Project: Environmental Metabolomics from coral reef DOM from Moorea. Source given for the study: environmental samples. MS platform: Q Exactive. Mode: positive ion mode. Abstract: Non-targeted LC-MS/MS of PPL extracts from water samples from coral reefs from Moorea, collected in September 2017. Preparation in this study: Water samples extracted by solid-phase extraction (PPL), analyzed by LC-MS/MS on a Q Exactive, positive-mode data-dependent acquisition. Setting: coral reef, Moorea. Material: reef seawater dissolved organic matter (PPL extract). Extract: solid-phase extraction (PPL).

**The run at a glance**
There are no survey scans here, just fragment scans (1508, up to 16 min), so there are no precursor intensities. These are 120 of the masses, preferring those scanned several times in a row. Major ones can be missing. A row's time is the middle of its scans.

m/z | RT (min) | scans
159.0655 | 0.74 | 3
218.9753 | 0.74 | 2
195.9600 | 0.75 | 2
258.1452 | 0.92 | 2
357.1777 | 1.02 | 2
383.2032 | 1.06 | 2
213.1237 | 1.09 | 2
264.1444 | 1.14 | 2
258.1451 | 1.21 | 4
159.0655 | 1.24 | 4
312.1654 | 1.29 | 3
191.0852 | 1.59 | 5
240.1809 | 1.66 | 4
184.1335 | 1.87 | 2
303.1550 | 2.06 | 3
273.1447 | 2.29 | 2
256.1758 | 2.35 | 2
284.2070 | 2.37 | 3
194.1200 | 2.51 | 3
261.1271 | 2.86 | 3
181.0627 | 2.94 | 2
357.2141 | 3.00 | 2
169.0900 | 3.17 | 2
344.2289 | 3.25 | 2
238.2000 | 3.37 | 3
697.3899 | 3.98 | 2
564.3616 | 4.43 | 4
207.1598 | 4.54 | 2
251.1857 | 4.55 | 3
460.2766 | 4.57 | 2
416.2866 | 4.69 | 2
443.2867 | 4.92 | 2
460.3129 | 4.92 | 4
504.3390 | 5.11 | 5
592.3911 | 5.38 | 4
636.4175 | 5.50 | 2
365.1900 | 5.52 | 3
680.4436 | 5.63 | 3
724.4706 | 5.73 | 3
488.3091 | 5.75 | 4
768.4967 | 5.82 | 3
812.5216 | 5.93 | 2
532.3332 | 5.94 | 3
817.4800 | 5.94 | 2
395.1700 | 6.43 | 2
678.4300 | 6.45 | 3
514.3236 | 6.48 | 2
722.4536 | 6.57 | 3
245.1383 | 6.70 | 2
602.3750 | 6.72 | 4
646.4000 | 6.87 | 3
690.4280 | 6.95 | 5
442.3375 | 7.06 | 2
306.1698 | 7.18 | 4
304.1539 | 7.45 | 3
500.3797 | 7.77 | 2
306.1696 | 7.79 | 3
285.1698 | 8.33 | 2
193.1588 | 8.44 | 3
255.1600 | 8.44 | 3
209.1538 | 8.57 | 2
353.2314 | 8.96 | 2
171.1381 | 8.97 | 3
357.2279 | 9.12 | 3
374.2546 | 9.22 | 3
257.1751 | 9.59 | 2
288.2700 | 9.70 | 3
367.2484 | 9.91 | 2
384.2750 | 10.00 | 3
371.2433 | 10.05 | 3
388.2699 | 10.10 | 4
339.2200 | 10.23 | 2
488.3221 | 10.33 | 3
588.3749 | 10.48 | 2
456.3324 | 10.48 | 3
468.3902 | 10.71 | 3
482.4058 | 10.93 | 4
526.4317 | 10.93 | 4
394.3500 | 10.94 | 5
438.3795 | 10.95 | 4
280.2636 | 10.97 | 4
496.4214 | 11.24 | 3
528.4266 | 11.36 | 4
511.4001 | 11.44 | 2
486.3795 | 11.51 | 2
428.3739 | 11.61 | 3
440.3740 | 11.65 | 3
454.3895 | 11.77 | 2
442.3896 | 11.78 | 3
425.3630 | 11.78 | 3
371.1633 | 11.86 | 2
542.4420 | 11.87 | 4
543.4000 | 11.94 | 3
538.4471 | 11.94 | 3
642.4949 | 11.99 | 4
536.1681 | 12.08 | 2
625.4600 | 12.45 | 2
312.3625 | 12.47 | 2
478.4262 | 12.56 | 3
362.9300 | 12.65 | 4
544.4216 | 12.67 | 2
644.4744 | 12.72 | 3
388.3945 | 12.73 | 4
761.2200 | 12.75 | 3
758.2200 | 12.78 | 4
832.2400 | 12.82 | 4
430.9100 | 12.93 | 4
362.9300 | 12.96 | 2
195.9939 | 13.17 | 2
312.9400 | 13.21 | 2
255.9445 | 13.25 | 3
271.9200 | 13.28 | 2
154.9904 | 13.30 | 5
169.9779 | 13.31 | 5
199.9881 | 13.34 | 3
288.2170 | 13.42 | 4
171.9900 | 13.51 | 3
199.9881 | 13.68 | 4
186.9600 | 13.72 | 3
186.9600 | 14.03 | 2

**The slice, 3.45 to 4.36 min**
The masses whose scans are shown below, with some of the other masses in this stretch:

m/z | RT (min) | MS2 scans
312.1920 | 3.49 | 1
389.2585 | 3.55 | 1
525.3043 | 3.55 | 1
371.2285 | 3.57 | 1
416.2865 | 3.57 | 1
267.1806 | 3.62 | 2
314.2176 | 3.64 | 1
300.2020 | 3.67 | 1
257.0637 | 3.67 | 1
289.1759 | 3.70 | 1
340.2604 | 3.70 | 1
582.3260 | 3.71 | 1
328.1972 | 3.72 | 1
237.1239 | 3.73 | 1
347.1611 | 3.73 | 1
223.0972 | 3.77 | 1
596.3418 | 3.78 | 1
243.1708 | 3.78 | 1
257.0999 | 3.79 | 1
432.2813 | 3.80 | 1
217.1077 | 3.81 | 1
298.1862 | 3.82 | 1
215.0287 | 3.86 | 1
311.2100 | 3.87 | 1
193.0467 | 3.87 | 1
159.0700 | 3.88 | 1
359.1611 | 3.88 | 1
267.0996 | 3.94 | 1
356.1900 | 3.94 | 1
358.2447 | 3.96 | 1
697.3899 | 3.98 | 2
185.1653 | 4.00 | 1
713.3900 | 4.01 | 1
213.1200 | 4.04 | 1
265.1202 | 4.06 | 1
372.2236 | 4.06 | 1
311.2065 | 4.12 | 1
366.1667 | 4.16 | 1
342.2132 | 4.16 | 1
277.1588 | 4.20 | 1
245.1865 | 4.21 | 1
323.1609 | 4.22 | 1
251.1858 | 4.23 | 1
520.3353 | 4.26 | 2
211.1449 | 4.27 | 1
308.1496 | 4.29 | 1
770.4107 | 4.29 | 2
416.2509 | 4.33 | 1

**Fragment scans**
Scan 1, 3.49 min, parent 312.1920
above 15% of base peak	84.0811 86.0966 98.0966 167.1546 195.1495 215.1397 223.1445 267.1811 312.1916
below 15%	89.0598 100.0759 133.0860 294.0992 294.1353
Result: Candidate ion formulas, none certain: C15H26N3O4+, score 0.70. Top candidate: [M+H]+ of C15H25N3O4. Assuming C15H26N3O4+: fragments: 223.1445 C12H19N2O2+, 215.1397 C10H19N2O3+, 195.1495 C11H19N2O+, 167.1546 C10H19N2+, 98.0966 C6H12N+, 86.0966 C5H12N+, 84.0811 C5H10N+.

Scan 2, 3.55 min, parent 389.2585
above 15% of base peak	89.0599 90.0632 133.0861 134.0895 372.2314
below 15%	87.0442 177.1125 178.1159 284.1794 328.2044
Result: Mass differences fit NH3 to 372.2314. Small ions: 133.0861 C6H13O3+, 89.0599 C4H9O2+. Commonly read as 133.0861 (polyethylene glycol unit), 89.0599 (polyethylene glycol unit), though other structures fit.

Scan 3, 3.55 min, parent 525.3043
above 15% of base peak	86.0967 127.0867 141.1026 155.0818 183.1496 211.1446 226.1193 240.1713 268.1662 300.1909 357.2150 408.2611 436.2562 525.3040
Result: Likely formula C24H40N6O7 ([M+H]+, ion C24H41N6O7+). (p = 0.95). Class: Polypeptides.
Assigned peaks: 525.3040 C24H41N6O7+ precursor; 436.2562 C21H34N5O5+ (C3H7NO2 lost); 408.2611 C20H34N5O4+ (C4H7NO3 lost); 357.2150 C18H31NO6+•; 300.1909 C12H24N6O3+•; 268.1662 C13H22N3O3+; 240.1713 C12H22N3O2+; 226.1193 C10H16N3O3+; 211.1446 C11H19N2O2+; 183.1496 C10H19N2O+; 155.0818 C7H11N2O2+; 141.1026 C7H13N2O+; 127.0867 C6H11N2O+; 86.0967 C5H12N+

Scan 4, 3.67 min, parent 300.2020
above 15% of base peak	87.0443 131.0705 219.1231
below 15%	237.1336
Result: [M+NH4]+ of C12H26O7; best candidate, uncertain: Hexaethylene glycol, OCCOCCOCCOCCOCCOCCO. (p = 0.61).
Assigned peaks: 237.1336 C10H21O6+; 219.1231 C10H19O5+; 131.0705 C6H11O3+; 87.0443 C4H7O2+
Candidates for C12H26O7 [M+NH4]+, with the chance of each: Hexaethylene glycol, OCCOCCOCCOCCOCCOCCO (0.61); none of these (0.39)

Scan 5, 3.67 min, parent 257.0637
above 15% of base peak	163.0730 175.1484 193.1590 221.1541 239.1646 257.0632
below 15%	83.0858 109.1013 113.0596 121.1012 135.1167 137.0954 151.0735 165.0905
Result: Ion formula C9H14NaO7+; adduct and structure open. Another ion of the same compound would help confirm this.

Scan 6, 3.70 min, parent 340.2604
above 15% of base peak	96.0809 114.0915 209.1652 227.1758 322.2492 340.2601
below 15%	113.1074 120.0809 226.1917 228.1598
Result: Likely O=C1CCCCCNC(=O)CCCCCNC(=O)CCCCCN1 (C18H33N3O3, [M+H]+). (p = 0.75). Class: Lactams.
Assigned peaks: 340.2601 C18H34N3O3+ precursor; 322.2492 C18H32N3O2+ (H2O lost); 227.1758 C12H23N2O2+ (C6H11NO lost); 226.1917 C12H24N3O+ (C6H10O2 lost); 209.1652 C12H21N2O+ (C6H13NO2 lost); 120.0809 C8H10N+; 114.0915 C6H12NO+; 113.1074 C6H13N2+; 96.0809 C6H10N+
Candidates for C18H33N3O3 [M+H]+, with the chance of each: O=C1CCCCCNC(=O)CCCCCNC(=O)CCCCCN1 (0.75); none of these (0.25)

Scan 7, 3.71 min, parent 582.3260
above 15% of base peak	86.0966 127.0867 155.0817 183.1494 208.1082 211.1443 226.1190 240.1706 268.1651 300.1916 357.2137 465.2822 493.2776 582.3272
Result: Small ions: 155.0817 C7H11N2O2+, 127.0867 C6H11N2O+, 86.0966 C5H12N+. Commonly read as 86.0966 (leucine or isoleucine immonium), though other structures fit.

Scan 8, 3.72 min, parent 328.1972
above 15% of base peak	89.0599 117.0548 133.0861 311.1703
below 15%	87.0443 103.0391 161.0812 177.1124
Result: Likely COC(=O)COCCOCCOCCOCCOCCO (C13H26O8, [M+NH4]+). (p = 0.73). Class: Carboxylic acids and derivatives.
Assigned peaks: 311.1703 C13H27O8+ (NH3 lost); 177.1124 C8H17O4+ from *CCOCCOCCOCCO; 161.0812 C7H13O4+; 133.0861 C6H13O3+ from *CCOCCOCCO; 117.0548 C5H9O3+; 89.0599 C4H9O2+ from *CCOCCO
Candidates for C13H26O8 [M+NH4]+, with the chance of each: COC(=O)COCCOCCOCCOCCOCCO (0.73); none of these (0.27)

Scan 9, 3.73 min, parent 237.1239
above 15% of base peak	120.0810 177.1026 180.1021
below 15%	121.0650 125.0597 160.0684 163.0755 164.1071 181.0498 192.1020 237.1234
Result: Likely methyl (2S)-2-[(2-aminoacetyl)amino]-3-phenylpropanoate, COC(=O)C(Cc1ccccc1)NC(=O)CN or a close isomer (C12H16N2O3, [M+H]+). (p = 0.75). Class: Carboxylic acids and derivatives.
Assigned peaks: 237.1234 C12H17N2O3+ precursor; 180.1021 C10H14NO2+ (C2H3NO lost); 177.1026 C10H13N2O+ (C2H4O2 lost); 163.0755 C10H11O2+ (C2H6N2O lost); 120.0810 C8H10N+ (C4H7NO3 lost)

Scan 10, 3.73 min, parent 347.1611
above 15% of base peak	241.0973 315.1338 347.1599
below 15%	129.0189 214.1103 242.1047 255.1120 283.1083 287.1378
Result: [M+H]+ of C18H22N2O5; a weak lead is COc1cc(-c2nc3c(n2O)C(=O)CC(C)(C)C3)cc(OC)c1OC or something close to it. (p = 0.52).
Assigned peaks: 347.1599 C18H23N2O5+ precursor; 315.1338 C17H19N2O4+ (CH4O lost); 283.1083 C16H15N2O3+; 241.0973 C14H13N2O2+ (C4H10O3 lost)

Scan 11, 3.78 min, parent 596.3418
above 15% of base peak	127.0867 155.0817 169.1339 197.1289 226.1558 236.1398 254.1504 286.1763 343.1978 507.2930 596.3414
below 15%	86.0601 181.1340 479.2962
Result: Likely formula C27H45N7O8 ([M+H]+, ion C27H46N7O8+). (p = 0.76). Class: Polypeptides.
Assigned peaks: 596.3414 C27H46N7O8+ precursor; 507.2930 C24H39N6O6+ (C3H7NO2 lost); 343.1978 C15H27N4O5+; 286.1763 C13H24N3O4+; 254.1504 C12H20N3O3+; 236.1398 C12H18N3O2+; 226.1558 C11H20N3O2+; 197.1289 C10H17N2O2+; 181.1340 C10H17N2O+; 169.1339 C9H17N2O+; 155.0817 C7H11N2O2+; 127.0867 C6H11N2O+; 86.0601 C4H8NO+

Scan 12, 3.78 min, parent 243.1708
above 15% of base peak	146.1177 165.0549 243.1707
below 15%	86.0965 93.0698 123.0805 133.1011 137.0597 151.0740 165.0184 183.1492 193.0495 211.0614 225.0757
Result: Ion formula C12H23N2O3+; adduct and structure open. This scan alone may not settle the call.

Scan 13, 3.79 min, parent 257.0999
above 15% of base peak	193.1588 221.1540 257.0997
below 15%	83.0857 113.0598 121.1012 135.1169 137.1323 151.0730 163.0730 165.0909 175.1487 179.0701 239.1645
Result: Likely formula C10H18O6 ([M+Na]+, ion C10H18NaO6+). Another ion of the same compound would help confirm this. (p = 0.86).
Assigned peaks: 257.0997 C10H18NaO6+ precursor; 179.0701 C10H11O3+; 165.0909 C10H13O2+; 163.0730 C8H12NaO2+ (C2H6O4 lost); 151.0730 C7H12NaO2+ (C3H6O4 lost); 121.1012 C9H13+; 113.0598 C6H9O2+ (C4H9NaO4 lost); 83.0857 C6H11+ (C4H7NaO6 lost)

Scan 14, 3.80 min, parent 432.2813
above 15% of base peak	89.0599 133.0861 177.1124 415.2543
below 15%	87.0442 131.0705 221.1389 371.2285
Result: Likely Nonaethylene glycol, OCCOCCOCCOCCOCCOCCOCCOCCOCCO (C18H38O10, [M+NH4]+). (p = 0.88). Class: Organooxygen compounds.
Assigned peaks: 415.2543 C18H39O10+ (NH3 lost); 177.1124 C8H17O4+ from *CCOCCOCCOCCO; 133.0861 C6H13O3+ from *CCOCCOCCO; 89.0599 C4H9O2+ from *CCOCCO; 87.0442 C4H7O2+
Candidates for C18H38O10 [M+NH4]+, with the chance of each: Nonaethylene glycol, OCCOCCOCCOCCOCCOCCOCCOCCOCCO (0.88); none of these (0.12)

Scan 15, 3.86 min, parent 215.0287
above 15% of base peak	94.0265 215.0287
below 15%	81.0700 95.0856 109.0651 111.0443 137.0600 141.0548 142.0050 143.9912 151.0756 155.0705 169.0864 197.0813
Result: Ion formula C6H12N2NaOS2+; adduct and structure open. Another ion of the same compound would help confirm this.

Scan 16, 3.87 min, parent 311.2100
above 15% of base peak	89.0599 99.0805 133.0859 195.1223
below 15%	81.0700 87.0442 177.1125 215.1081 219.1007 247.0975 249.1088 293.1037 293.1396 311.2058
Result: Small ions: 133.0859 C6H13O3+, 99.0805 C6H11O+, 89.0599 C4H9O2+, 87.0442 C4H7O2+, 81.0700 C6H9+. Commonly read as 133.0859 (polyethylene glycol unit), 89.0599 (polyethylene glycol unit), though other structures fit.

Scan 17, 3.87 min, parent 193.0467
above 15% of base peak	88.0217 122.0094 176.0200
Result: Ion formula C6H13N2OS2+; adduct and structure open. (p = 1.00). Class: Carboxylic acids and derivatives.
Assigned peaks: 176.0200 C6H10NOS2+ (NH3 lost); 122.0094 C3H8NS2+ (C3H5NO lost); 88.0217 C3H6NS+ (C3H7NOS lost)

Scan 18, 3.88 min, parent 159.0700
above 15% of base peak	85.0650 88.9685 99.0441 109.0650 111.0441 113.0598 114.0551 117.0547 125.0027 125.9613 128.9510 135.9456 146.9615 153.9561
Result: Reads as inorganic or metal-containing ion. This scan alone may not settle the call. (p = 0.78)

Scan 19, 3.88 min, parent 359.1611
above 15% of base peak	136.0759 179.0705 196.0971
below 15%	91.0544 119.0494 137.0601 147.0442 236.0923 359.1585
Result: [M+H]+ of C19H22N2O5; a weak lead is COC(=O)C(Cc1ccc(O)cc1)NC(=O)C(N)Cc1ccc(O)cc1 or something close to it. (p = 0.56). Class: Carboxylic acids and derivatives.
Assigned peaks: 359.1585 C19H23N2O5+ precursor; 196.0971 C10H14NO3+ (C9H9NO2 lost); 179.0705 C10H11O3+ (C9H12N2O2 lost); 137.0601 C8H9O2+; 136.0759 C8H10NO+; 119.0494 C8H7O+; 91.0544 C7H7+

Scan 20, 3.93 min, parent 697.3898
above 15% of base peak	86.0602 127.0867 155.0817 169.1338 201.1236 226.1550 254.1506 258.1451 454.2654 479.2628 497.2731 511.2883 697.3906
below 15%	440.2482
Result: Small ions: 169.1338 C9H17N2O+, 155.0817 C7H11N2O2+, 127.0867 C6H11N2O+, 86.0602 C4H8NO+.

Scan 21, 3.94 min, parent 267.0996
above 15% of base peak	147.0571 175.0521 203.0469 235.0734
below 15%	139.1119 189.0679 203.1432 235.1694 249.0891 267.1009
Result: Mass differences fit H2O to 249.0891, CH4O to 235.0734. Candidate ion formulas, none certain: C10H20O6P+, score 0.73; C15H16NaO3+, score 0.15; C12H20KO4+, score 0.10. Top candidate: [M+H]+ of C10H19O6P. Assuming C10H20O6P+: assigned product ions: 249.0891 C10H18O5P+, 235.0734 C9H16O5P+, 203.0469 C8H12O4P+, 189.0679 C8H14O3P+, 175.0521 C7H12O3P+.

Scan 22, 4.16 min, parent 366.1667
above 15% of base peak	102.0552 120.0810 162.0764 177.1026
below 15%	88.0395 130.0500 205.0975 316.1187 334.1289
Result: Likely formula C17H23N3O6 ([M+H]+, ion C17H24N3O6+). (p = 0.93). Class: Carboxylic acids and derivatives.
Assigned peaks: 205.0975 C11H13N2O2+ (C6H11NO4 lost); 177.1026 C10H13N2O+ (C7H11NO5 lost); 162.0764 C6H12NO4+; 130.0500 C5H8NO3+; 120.0810 C8H10N+; 102.0552 C4H8NO2+; 88.0395 C3H6NO2+

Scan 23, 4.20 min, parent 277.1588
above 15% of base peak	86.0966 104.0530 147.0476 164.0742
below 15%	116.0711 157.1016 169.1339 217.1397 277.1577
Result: Likely formula C12H24N2O3S ([M+H]+, ion C12H25N2O3S+). (p = 1.00). Class: Carboxylic acids and derivatives.
Assigned peaks: 277.1577 C12H25N2O3S+ precursor; 169.1339 C9H17N2O+ (C3H8O2S lost); 164.0742 C6H14NO2S+ (C6H11NO lost); 147.0476 C6H11O2S+ (C6H14N2O lost); 116.0711 C5H10NO2+ (C7H15NOS lost); 104.0530 C4H10NS+ (C8H15NO3 lost); 86.0966 C5H12N+ (C7H13NO3S lost)
Candidates for C12H24N2O3S [M+H]+, with the chance of each: COC(=O)C(CCSC)NC(=O)C(N)CC(C)C (in silico) (0.12); none of these (0.88)

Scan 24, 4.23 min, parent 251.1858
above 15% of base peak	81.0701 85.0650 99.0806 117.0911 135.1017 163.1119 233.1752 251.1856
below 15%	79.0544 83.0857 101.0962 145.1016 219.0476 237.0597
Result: Level 3: C12H26O5 | [M+H]+ | 2,2'-(Oxydimethanediyl)bis(2-ethylpropane-1,3-diol) or isomer | CCC(CO)(CO)COCC(CC)(CO)CO.
Assigned peaks: 251.1856 C12H27O5+ precursor; 233.1752 C12H25O4+ (H2O lost); 135.1017 C6H15O3+ (C6H12O2 lost); 117.0911 C6H13O2+ (C6H14O3 lost); 101.0962 C6H13O+ (C6H14O4 lost); 99.0806 C6H11O+; 85.0650 C5H9O+; 83.0857 C6H11+; 81.0701 C6H9+; 79.0544 C6H7+

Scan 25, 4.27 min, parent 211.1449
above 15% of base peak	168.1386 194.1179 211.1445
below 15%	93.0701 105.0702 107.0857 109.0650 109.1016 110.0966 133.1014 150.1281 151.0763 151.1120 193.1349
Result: Ion formula C11H19N2O2+; adduct and structure open. (p = 0.99).
Assigned peaks: 211.1445 C11H19N2O2+ precursor; 194.1179 C11H16NO2+ (NH3 lost); 168.1386 C10H18NO+ (HNCO lost); 151.1120 C10H15O+ (CH4N2O lost); 133.1014 C10H13+ (CH6N2O2 lost); 110.0966 C7H12N+ (C4H7NO2 lost); 109.1016 C8H13+ (C3H6N2O2 lost); 109.0650 C7H9O+ (C4H10N2O lost); 107.0857 C8H11+ (C3H8N2O2 lost); 93.0701 C7H9+ (C4H10N2O2 lost)

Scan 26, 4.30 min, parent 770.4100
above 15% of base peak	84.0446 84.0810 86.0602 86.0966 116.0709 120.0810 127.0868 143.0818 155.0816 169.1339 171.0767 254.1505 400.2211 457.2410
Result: Small ions: 171.0767 C7H11N2O3+, 169.1339 C9H17N2O+, 155.0816 C7H11N2O2+, 143.0818 C6H11N2O2+, 127.0868 C6H11N2O+, 120.0810 C8H10N+, 116.0709 C5H10NO2+, 86.0966 C5H12N+, 86.0602 C4H8NO+, 84.0810 C5H10N+, 84.0446 C4H6NO+. Commonly read as 120.0810 (phenylalanine immonium), 86.0966 (leucine or isoleucine immonium), 84.0810 (lysine or pipecolate immonium), though other structures fit.

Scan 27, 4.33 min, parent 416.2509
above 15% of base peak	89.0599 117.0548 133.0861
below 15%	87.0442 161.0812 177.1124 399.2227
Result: [M+NH4]+ of C17H34O10; a weak lead is COC(=O)COCCOCCOCCOCCOCCOCCOCCO or something close to it. (p = 0.52). Class: Carboxylic acids and derivatives.
Assigned peaks: 399.2227 C17H35O10+ (NH3 lost); 177.1124 C8H17O4+; 161.0812 C7H13O4+; 133.0861 C6H13O3+; 117.0548 C5H9O3+; 89.0599 C4H9O2+
Candidates for C17H34O10 [M+NH4]+, with the chance of each: COC(=O)COCCOCCOCCOCCOCCOCCOCCO (0.38); none of these (0.62)

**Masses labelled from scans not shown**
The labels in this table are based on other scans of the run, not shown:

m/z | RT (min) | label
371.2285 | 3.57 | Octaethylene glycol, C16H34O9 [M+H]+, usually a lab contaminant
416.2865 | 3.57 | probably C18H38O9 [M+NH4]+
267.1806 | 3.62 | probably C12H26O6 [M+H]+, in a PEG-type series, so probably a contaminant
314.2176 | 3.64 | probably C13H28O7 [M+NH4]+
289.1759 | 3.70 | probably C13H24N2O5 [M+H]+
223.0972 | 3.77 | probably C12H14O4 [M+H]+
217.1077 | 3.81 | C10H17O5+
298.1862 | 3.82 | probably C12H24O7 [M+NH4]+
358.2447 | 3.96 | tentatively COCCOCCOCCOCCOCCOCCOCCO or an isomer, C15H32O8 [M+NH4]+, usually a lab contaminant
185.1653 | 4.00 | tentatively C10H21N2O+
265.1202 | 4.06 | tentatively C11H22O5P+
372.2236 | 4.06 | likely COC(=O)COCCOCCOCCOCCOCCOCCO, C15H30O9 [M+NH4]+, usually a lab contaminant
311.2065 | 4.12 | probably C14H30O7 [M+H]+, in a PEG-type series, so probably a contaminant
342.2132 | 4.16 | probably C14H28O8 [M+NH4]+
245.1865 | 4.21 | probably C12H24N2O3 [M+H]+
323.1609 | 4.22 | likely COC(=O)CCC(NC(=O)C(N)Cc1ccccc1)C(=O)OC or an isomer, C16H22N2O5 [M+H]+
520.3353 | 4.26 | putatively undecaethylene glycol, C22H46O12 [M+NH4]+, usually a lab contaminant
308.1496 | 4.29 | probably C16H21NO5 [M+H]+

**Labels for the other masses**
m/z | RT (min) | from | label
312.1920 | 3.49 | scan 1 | unknown
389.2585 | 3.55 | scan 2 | unknown
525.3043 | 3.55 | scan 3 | probably C24H40N6O7 [M+H]+
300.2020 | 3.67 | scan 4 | tentatively Hexaethylene glycol, C12H26O7 [M+NH4]+, usually a lab contaminant
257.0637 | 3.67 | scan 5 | probably C9H14NaO7+
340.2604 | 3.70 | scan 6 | likely O=C1CCCCCNC(=O)CCCCCNC(=O)CCCCCN1, C18H33N3O3 [M+H]+, usually a lab contaminant
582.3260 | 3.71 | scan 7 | unknown
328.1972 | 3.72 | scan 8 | likely COC(=O)COCCOCCOCCOCCOCCO, C13H26O8 [M+NH4]+, usually a lab contaminant
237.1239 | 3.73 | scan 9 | likely methyl (2S)-2-[(2-aminoacetyl)amino]-3-phenylpropanoate or an isomer, C12H16N2O3 [M+H]+
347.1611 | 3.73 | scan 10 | tentatively COc1cc(-c2nc3c(n2O)C(=O)CC(C)(C)C3)cc(OC)c1OC or an isomer, C18H22N2O5 [M+H]+
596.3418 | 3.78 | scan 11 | probably C27H45N7O8 [M+H]+
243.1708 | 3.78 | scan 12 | probably C12H23N2O3+
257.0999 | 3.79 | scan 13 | probably C10H18O6 [M+Na]+
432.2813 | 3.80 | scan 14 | likely Nonaethylene glycol, C18H38O10 [M+NH4]+, usually a lab contaminant
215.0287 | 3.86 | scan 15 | probably C6H12N2NaOS2+
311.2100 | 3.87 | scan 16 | unknown
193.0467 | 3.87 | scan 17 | C6H13N2OS2+
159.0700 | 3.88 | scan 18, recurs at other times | probably an inorganic or metal-containing ion (perhaps background, or a peak's tail)
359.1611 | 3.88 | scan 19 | tentatively COC(=O)C(Cc1ccc(O)cc1)NC(=O)C(N)Cc1ccc(O)cc1 or an isomer, C19H22N2O5 [M+H]+
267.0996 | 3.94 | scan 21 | unknown
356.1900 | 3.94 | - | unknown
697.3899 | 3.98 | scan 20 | unknown
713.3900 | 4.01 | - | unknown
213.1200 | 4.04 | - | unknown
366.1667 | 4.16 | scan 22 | probably C17H23N3O6 [M+H]+
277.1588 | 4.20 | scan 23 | probably C12H24N2O3S [M+H]+
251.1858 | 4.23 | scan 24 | tentatively 2,2'-(Oxydimethanediyl)bis(2-ethylpropane-1,3-diol) or an isomer, C12H26O5 [M+H]+, usually a lab contaminant
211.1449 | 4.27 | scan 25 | C11H19N2O2+
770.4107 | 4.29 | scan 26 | unknown
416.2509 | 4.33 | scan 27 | tentatively COC(=O)COCCOCCOCCOCCOCCOCCOCCO or an isomer, C17H34O10 [M+NH4]+, usually a lab contaminant